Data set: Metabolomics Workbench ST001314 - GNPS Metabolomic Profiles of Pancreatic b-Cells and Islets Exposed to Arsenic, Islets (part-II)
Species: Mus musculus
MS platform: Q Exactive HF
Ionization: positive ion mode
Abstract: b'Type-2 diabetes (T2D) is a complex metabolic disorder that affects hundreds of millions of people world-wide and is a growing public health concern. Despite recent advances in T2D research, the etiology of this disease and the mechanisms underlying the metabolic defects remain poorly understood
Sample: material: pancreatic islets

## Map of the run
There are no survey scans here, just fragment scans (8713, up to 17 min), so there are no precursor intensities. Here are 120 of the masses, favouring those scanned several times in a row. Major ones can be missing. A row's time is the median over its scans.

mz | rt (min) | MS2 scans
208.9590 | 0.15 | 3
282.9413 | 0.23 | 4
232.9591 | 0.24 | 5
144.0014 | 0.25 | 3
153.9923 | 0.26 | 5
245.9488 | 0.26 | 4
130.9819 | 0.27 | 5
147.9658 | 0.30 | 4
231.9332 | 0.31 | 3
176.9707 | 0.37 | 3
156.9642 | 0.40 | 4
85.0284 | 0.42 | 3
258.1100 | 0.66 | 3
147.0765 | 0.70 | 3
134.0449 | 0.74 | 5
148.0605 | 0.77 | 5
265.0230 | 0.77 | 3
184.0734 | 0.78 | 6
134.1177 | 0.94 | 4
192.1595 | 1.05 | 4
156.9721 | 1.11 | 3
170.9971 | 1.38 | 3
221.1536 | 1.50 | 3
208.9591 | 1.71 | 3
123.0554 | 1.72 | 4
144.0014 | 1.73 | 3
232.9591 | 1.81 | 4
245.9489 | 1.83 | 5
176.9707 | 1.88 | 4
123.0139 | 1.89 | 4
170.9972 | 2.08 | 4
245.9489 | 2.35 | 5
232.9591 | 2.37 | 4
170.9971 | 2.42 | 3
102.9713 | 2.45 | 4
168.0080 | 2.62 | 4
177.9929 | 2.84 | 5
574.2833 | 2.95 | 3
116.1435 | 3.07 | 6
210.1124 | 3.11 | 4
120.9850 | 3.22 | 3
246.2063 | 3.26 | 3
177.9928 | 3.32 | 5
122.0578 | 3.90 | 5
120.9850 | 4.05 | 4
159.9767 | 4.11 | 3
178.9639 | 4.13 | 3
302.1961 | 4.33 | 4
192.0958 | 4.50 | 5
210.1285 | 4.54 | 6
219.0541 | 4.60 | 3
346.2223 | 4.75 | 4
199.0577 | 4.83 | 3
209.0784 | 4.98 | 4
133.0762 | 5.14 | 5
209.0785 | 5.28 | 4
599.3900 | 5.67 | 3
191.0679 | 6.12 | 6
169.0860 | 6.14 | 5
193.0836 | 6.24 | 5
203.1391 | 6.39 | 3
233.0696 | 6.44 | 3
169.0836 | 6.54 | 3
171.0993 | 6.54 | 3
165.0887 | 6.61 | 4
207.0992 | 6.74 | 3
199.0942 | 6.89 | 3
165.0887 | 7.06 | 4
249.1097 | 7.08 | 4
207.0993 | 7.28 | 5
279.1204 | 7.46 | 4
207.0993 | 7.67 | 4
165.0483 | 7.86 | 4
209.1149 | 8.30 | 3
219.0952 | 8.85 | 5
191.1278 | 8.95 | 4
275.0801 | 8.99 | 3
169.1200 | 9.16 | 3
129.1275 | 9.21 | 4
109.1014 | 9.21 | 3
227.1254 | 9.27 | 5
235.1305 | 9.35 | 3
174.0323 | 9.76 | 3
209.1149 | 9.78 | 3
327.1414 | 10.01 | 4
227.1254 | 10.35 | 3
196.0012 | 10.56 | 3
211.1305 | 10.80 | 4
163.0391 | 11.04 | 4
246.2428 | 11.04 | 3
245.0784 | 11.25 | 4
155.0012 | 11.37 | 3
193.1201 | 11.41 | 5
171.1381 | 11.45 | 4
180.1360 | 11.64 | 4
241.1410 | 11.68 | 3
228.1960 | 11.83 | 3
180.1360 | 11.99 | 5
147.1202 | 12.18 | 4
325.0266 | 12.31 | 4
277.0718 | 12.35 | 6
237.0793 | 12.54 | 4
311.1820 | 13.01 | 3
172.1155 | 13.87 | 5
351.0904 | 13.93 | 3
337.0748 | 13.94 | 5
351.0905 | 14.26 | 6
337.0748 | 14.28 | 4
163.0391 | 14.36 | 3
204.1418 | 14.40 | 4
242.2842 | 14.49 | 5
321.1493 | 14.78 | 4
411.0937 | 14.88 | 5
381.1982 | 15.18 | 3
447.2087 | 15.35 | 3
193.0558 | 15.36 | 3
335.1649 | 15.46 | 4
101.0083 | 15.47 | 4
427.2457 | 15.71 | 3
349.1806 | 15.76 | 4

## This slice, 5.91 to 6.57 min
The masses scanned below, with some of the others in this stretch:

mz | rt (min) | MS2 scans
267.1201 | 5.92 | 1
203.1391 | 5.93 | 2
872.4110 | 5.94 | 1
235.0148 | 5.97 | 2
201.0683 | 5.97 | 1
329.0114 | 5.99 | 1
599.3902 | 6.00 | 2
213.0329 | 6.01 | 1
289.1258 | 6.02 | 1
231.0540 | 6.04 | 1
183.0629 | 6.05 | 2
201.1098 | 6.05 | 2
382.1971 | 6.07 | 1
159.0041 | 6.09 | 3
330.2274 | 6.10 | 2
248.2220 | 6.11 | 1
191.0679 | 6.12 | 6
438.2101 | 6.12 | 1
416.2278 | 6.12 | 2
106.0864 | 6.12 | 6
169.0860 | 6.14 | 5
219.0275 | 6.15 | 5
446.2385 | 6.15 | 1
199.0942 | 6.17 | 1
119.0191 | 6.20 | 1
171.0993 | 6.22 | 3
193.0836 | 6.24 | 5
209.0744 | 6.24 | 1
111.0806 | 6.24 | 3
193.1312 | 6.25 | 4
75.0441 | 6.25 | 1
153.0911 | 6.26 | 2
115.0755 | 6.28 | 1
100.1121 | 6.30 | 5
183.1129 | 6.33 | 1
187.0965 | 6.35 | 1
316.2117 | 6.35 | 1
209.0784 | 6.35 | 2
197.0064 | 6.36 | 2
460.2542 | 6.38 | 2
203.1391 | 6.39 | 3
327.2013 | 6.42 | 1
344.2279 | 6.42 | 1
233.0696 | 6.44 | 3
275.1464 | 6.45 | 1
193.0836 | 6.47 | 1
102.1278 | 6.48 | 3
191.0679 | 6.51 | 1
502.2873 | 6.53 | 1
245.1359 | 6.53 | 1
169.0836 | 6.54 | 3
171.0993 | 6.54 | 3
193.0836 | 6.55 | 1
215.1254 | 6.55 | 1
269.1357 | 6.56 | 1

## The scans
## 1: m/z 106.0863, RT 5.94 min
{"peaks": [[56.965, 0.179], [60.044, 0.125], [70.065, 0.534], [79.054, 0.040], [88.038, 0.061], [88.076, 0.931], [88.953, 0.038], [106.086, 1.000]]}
C4H11NO2, seen as [M+H]+; assigned to Diethanolamine, OCCNCCO. Class: Organonitrogen compounds.
Annotated peaks:
- m/z 106.086 precursor
- m/z 88.076 C4H10NO+ loss of H2O
- m/z 70.065 C4H8N+ loss of 2 H2O
- m/z 60.044 C2H6NO+ loss of C2H6O
Structure candidates for C4H11NO2 [M+H]+, most likely first:
- Diethanolamine, OCCNCCO (0.90)
- none of these (0.10)

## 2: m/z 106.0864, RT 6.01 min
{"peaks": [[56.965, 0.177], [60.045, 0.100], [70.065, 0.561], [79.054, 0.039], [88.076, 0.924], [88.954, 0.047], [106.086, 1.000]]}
C4H11NO2, seen as [M+H]+; assigned to Diethanolamine, OCCNCCO.
Annotated peaks:
- m/z 106.086 precursor
- m/z 88.076 C4H10NO+ loss of H2O
- m/z 70.065 C4H8N+ loss of 2 H2O
- m/z 60.045 C2H6NO+ loss of C2H6O
Structure candidates for C4H11NO2 [M+H]+, most likely first:
- Diethanolamine, OCCNCCO (0.91)
- none of these (0.09)

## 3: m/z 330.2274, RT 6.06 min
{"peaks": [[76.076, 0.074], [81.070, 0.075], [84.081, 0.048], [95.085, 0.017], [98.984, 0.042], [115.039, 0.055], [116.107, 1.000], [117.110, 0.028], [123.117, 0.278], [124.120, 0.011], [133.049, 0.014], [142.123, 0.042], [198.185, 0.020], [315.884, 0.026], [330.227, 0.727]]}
C17H32NO5+; most likely C17H31NO5 as [M+H]+. No structure assigned.
Annotated peaks:
- m/z 330.227 precursor
- m/z 142.123 C8H16NO+
- m/z 123.117 C9H15+
- m/z 116.107 C6H14NO+
- m/z 115.039 C5H7O3+
- m/z 84.081 C5H10N+
- m/z 81.070 C6H9+
- m/z 76.076 C3H10NO+
Structure candidates for C17H31NO5 [M+H]+, most likely first:
- COCCN1C(C)(C)CC(OC(=O)CCCC(=O)O)CC1(C)C (in silico) (0.09)
- COCCN1C(C)(C)CC(OC(=O)CCC(=O)OC)CC1(C)C (in silico) (0.06)
- none of these (0.85)

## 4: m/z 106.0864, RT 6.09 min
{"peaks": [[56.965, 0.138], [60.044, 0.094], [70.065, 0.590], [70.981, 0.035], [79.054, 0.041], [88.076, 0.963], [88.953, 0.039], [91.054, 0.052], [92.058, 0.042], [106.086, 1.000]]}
C4H11NO2, seen as [M+H]+; assigned to Diethanolamine, OCCNCCO.
Annotated peaks:
- m/z 106.086 precursor
- m/z 88.076 C4H10NO+ loss of H2O
- m/z 70.065 C4H8N+ loss of 2 H2O
- m/z 60.044 C2H6NO+ loss of C2H6O
Structure candidates for C4H11NO2 [M+H]+, most likely first:
- Diethanolamine, OCCNCCO (0.90)
- none of these (0.10)

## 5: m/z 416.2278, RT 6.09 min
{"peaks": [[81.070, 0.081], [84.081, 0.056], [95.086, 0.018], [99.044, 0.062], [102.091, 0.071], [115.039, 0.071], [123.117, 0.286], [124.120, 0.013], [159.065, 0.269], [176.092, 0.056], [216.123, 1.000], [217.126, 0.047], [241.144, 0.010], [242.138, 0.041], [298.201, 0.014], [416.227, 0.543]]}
Tentative composition C20H34NO8+.
Annotated peaks:
- m/z 416.227 precursor
- m/z 242.138 C12H20NO4+
- m/z 216.123 C10H18NO4+
- m/z 176.092 C7H14NO4+
- m/z 159.065 C7H11O4+
- m/z 123.117 C9H15+
- m/z 115.039 C5H7O3+
- m/z 102.091 C5H12NO+
- m/z 99.044 C5H7O2+
- m/z 84.081 C5H10N+
- m/z 81.070 C6H9+

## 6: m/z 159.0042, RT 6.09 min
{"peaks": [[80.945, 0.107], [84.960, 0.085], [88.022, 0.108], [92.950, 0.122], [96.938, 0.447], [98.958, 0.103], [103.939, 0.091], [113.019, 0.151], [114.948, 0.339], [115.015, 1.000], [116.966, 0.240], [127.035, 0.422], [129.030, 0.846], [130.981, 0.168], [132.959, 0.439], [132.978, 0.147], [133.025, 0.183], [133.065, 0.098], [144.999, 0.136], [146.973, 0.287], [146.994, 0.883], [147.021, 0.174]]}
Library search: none. Formula: undetermined. Mass differences fit CO2 to 115.015.

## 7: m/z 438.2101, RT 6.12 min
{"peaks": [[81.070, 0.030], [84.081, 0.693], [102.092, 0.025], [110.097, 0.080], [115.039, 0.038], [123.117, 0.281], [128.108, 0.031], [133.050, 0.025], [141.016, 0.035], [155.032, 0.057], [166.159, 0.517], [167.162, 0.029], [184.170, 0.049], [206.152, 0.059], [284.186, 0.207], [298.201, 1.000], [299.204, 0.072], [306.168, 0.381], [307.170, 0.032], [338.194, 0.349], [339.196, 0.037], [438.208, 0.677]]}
C20H33NNaO8+; most likely C20H33NO8 as [M+Na]+. No structure assigned.
Annotated peaks:
- m/z 438.208 precursor
- m/z 338.194 C16H29NNaO5+
- m/z 306.168 C15H25NNaO4+
- m/z 298.201 C16H28NO4+
- m/z 284.186 C15H26NO4+
- m/z 206.152 C11H21NNaO+
- m/z 184.170 C11H22NO+
- m/z 166.159 C11H20N+
- m/z 155.032 C5H8NaO4+
- m/z 123.117 C9H15+
- m/z 110.097 C7H12N+
- m/z 84.081 C5H10N+

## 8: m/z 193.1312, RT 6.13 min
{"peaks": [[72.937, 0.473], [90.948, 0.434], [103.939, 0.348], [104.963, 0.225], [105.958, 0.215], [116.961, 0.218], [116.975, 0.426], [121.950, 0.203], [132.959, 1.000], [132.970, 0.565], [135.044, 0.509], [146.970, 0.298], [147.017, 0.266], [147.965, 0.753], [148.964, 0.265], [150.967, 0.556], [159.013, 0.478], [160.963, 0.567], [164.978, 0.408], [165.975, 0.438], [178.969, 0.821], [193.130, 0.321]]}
Reads as inorganic or metal-containing ion.

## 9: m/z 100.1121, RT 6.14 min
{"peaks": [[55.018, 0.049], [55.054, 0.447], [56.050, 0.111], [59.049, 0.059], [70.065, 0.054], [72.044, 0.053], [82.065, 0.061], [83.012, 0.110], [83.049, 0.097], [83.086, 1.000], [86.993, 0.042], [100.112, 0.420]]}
[M+H]+ of C6H13N; best candidate, uncertain: Cyclohexylamine, NC1CCCCC1.
Annotated peaks:
- m/z 100.112 precursor
- m/z 83.086 C6H11+ loss of NH3
- m/z 70.065 C4H8N+ loss of C2H6
- m/z 56.050 C3H6N+ loss of C3H8
- m/z 55.054 C4H7+ loss of C2H7N
Structure candidates for C6H13N [M+H]+, most likely first:
- Cyclohexylamine, NC1CCCCC1 (0.62)
- none of these (0.38)

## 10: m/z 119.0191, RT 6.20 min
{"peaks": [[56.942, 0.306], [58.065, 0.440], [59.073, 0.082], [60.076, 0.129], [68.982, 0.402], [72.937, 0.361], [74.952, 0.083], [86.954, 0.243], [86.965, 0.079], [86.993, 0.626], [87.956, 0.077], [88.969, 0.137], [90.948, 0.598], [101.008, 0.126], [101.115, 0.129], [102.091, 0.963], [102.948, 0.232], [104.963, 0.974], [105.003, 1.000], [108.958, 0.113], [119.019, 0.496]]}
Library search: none. Formula: undetermined. Mass differences fit H2O to 101.008, CH4O to 86.993.

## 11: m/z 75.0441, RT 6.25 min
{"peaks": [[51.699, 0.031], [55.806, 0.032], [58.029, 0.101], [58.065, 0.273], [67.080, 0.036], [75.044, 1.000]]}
Tentative composition C3H7O2+.

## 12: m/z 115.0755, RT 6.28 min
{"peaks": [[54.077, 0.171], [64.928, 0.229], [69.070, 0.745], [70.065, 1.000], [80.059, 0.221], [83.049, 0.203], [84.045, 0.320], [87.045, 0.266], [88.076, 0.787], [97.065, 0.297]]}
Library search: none. Formula: undetermined. Mass differences fit H2O to 97.065, C2H4 to 87.045, CH4O to 83.049, CH2O2 to 69.070.

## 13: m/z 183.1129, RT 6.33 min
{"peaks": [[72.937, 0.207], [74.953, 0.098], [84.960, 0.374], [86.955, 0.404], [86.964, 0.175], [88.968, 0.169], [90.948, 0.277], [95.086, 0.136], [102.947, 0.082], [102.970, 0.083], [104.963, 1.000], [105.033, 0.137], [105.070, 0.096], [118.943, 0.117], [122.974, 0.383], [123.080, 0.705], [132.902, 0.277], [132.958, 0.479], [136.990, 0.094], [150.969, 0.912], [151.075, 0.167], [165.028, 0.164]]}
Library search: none. Formula: undetermined.

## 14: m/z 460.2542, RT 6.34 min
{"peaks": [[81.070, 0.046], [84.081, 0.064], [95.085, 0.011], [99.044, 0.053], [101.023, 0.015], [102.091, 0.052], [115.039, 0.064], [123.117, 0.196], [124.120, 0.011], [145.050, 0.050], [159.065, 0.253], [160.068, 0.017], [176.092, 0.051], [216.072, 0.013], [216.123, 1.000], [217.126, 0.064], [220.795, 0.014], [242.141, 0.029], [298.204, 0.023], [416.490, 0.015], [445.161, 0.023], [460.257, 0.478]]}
Tentative composition C22H38NO9+.
Annotated peaks:
- m/z 460.257 precursor
- m/z 216.123 C10H18NO4+
- m/z 176.092 C7H14NO4+
- m/z 159.065 C7H11O4+
- m/z 145.050 C6H9O4+
- m/z 123.117 C9H15+
- m/z 115.039 C5H7O3+
- m/z 102.091 C5H12NO+
- m/z 99.044 C5H7O2+
- m/z 84.081 C5H10N+
- m/z 81.070 C6H9+

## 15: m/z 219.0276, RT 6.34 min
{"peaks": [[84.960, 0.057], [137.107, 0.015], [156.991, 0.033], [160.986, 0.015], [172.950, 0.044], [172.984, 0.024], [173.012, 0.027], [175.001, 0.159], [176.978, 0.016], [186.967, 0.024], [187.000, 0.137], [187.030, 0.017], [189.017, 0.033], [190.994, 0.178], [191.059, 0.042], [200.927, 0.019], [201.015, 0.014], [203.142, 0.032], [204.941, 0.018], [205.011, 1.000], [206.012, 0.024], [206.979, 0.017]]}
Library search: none. Candidate ion formulas, none certain: C5H8N4O4P+ 0.09. Mass differences fit CH4O to 187.000.

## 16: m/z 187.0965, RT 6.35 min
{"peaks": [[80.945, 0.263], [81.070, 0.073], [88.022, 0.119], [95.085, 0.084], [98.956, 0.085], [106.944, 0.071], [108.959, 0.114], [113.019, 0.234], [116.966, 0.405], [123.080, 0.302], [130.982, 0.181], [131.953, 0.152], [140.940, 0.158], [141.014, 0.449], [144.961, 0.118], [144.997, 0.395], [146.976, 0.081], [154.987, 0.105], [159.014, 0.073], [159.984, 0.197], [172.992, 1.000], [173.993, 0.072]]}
Tentative composition C9H15O4+. Some main peaks are unassigned, so the spectrum may be mixed.

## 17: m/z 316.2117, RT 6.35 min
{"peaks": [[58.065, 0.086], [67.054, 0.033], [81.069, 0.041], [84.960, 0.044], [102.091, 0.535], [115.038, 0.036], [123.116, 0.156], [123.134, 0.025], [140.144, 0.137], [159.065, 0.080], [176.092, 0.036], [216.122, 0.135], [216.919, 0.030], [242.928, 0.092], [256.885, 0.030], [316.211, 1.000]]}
C16H30NO5+; most likely C16H29NO5 as [M+H]+. No structure assigned. Class: Fatty Acyls.
Annotated peaks:
- m/z 316.211 precursor
- m/z 176.092 C7H14NO4+
- m/z 159.065 C7H11O4+
- m/z 140.144 C9H18N+
- m/z 123.116 C9H15+
- m/z 115.038 C5H7O3+
- m/z 102.091 C5H12NO+
- m/z 81.069 C6H9+
- m/z 67.054 C5H7+
- m/z 58.065 C3H8N+
Structure candidates for C16H29NO5 [M+H]+, most likely first:
- COC(=O)CCC(=O)OCCN1C(C)(C)CC(O)CC1(C)C (0.50)
- C=C(CC(=O)OC)OOCCN1C(C)(C)CC(O)CC1(C)C (0.06)
- none of these (0.44)

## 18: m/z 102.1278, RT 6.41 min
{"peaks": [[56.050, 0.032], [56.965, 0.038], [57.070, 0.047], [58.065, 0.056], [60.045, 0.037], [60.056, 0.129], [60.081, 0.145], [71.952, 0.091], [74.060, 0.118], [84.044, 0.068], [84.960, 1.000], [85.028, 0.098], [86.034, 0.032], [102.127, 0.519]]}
C6H16N+; most likely C6H15N as [M+H]+. No structure assigned.

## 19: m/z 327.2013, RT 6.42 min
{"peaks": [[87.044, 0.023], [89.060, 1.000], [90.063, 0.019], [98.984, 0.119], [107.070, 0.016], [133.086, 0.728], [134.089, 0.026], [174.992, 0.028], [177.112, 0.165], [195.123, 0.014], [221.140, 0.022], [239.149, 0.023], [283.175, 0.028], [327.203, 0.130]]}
Composition C14H31O8+; not identified further.
Annotated peaks:
- m/z 327.203 precursor
- m/z 177.112 C8H17O4+
- m/z 133.086 C6H13O3+
- m/z 89.060 C4H9O2+

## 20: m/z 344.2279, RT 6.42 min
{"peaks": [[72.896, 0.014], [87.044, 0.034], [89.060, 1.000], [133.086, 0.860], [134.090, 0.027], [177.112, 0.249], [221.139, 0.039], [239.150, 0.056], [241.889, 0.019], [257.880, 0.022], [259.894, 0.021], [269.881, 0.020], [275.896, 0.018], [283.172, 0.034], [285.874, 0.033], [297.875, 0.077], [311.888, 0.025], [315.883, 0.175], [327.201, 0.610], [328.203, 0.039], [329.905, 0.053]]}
C14H30O8, seen as [M+NH4]+; assigned to heptaethylene glycol, OCCOCCOCCOCCOCCOCCOCCO.
Annotated peaks:
- m/z 327.201 C14H31O8+ loss of NH3
- m/z 177.112 C8H17O4+
- m/z 133.086 C6H13O3+
- m/z 89.060 C4H9O2+
Structure candidates for C14H30O8 [M+NH4]+, most likely first:
- heptaethylene glycol, OCCOCCOCCOCCOCCOCCOCCO (0.95)
- none of these (0.05)

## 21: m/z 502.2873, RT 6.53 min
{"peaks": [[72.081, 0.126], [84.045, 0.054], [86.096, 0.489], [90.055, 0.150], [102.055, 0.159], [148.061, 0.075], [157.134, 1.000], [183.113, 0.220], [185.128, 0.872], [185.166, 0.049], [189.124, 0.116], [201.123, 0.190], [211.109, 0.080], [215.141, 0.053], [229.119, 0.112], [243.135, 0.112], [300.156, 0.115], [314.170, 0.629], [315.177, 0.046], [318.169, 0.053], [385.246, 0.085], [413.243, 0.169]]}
C22H40N5O8+; most likely C22H39N5O8 as [M+H]+. No structure assigned.
Annotated peaks:
- m/z 413.243 C22H31N5O3+•
- m/z 315.177 C11H27N2O8+
- m/z 314.170 C14H24N3O5+
- m/z 300.156 C15H24O6+•
- m/z 201.123 C9H17N2O3+
- m/z 185.128 C9H17N2O2+
- m/z 183.113 C9H15N2O2+
- m/z 157.134 C8H17N2O+
- m/z 148.061 C5H10NO4+
- m/z 102.055 C4H8NO2+
- m/z 90.055 C3H8NO2+
- m/z 86.096 C5H12N+
- m/z 84.045 C4H6NO+
- m/z 72.081 C4H10N+

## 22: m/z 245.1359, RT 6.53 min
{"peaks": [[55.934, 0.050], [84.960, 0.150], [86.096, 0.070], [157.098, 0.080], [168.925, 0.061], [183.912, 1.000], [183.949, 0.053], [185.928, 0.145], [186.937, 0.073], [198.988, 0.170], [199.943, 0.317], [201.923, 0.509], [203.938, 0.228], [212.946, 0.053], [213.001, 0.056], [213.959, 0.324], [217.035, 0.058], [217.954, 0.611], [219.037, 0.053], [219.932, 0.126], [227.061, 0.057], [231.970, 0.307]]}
Reads as inorganic or metal-containing ion.

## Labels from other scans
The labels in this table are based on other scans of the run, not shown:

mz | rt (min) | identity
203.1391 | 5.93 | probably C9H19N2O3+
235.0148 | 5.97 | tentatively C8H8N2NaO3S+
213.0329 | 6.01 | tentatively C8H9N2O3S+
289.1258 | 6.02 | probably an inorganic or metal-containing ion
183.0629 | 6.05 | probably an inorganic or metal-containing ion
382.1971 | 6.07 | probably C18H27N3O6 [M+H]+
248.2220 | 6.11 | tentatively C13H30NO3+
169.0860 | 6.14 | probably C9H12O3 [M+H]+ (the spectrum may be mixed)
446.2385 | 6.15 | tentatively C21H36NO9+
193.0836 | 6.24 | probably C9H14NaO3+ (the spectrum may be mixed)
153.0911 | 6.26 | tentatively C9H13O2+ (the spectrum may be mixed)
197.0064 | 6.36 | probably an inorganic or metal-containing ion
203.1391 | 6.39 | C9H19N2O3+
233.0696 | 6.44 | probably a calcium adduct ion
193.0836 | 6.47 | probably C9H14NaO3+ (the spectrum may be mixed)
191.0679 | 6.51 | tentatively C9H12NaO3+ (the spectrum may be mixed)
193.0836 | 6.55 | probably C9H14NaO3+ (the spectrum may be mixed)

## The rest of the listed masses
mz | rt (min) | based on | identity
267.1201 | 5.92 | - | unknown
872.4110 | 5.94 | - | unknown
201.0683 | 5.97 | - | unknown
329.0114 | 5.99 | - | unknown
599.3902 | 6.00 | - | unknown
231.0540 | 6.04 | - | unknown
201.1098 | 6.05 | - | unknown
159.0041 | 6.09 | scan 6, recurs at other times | unknown (perhaps background, or a peak's tail)
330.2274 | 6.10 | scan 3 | probably C17H31NO5 [M+H]+
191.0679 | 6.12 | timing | probably [M+Na]+ of the molecule that gives 169.0860 (C9H12O3)
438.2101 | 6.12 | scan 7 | probably C20H33NO8 [M+Na]+
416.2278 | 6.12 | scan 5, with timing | probably [M+H]+ of the molecule that gives 438.2101 (C20H33NO8)
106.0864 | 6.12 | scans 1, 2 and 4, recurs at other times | Diethanolamine, C4H11NO2 [M+H]+, usually a lab contaminant (perhaps background, or a peak's tail)
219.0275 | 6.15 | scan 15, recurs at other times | unknown (perhaps background, or a peak's tail)
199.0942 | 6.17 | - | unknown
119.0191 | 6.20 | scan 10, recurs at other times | unknown (perhaps background, or a peak's tail)
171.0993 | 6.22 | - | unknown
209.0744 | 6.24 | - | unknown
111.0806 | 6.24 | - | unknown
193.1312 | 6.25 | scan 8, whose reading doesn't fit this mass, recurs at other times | unknown (perhaps background, or a peak's tail)
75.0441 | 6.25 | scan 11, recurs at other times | tentatively C3H7O2+ (perhaps background, or a peak's tail)
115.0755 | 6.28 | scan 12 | unknown
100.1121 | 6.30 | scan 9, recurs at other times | tentatively Cyclohexylamine, C6H13N [M+H]+, usually a lab contaminant (perhaps background, or a peak's tail)
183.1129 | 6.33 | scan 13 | unknown
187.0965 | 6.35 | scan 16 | tentatively C9H15O4+ (the spectrum may be mixed)
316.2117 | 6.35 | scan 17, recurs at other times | probably C16H29NO5 [M+H]+ (perhaps background, or a peak's tail)
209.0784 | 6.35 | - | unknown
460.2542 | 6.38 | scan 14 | tentatively C22H38NO9+
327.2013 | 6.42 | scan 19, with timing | probably [M+H]+ of the molecule that gives 344.2279 (heptaethylene glycol), usually a lab contaminant
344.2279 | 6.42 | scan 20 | heptaethylene glycol, C14H30O8 [M+NH4]+, usually a lab contaminant
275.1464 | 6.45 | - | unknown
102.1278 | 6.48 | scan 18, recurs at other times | probably C6H15N [M+H]+ (perhaps background, or a peak's tail)
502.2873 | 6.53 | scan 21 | probably C22H39N5O8 [M+H]+
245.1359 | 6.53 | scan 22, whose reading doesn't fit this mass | unknown
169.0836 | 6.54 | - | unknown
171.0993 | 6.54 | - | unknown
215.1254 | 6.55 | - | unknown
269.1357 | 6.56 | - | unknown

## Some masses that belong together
- At 6.12 min, 2 masses probably come from one molecule, C20H33NO8: 438.2101 [M+Na]+ and 416.2278 [M+H]+.
- At 6.14 min, 2 masses probably come from one molecule, C9H12O3: 169.0860 [M+H]+ and 191.0679 [M+Na]+.
- At 6.42 min, 2 masses probably come from one molecule, heptaethylene glycol (C14H30O8), usually a lab contaminant: 344.2279 [M+NH4]+ and 327.2013 [M+H]+.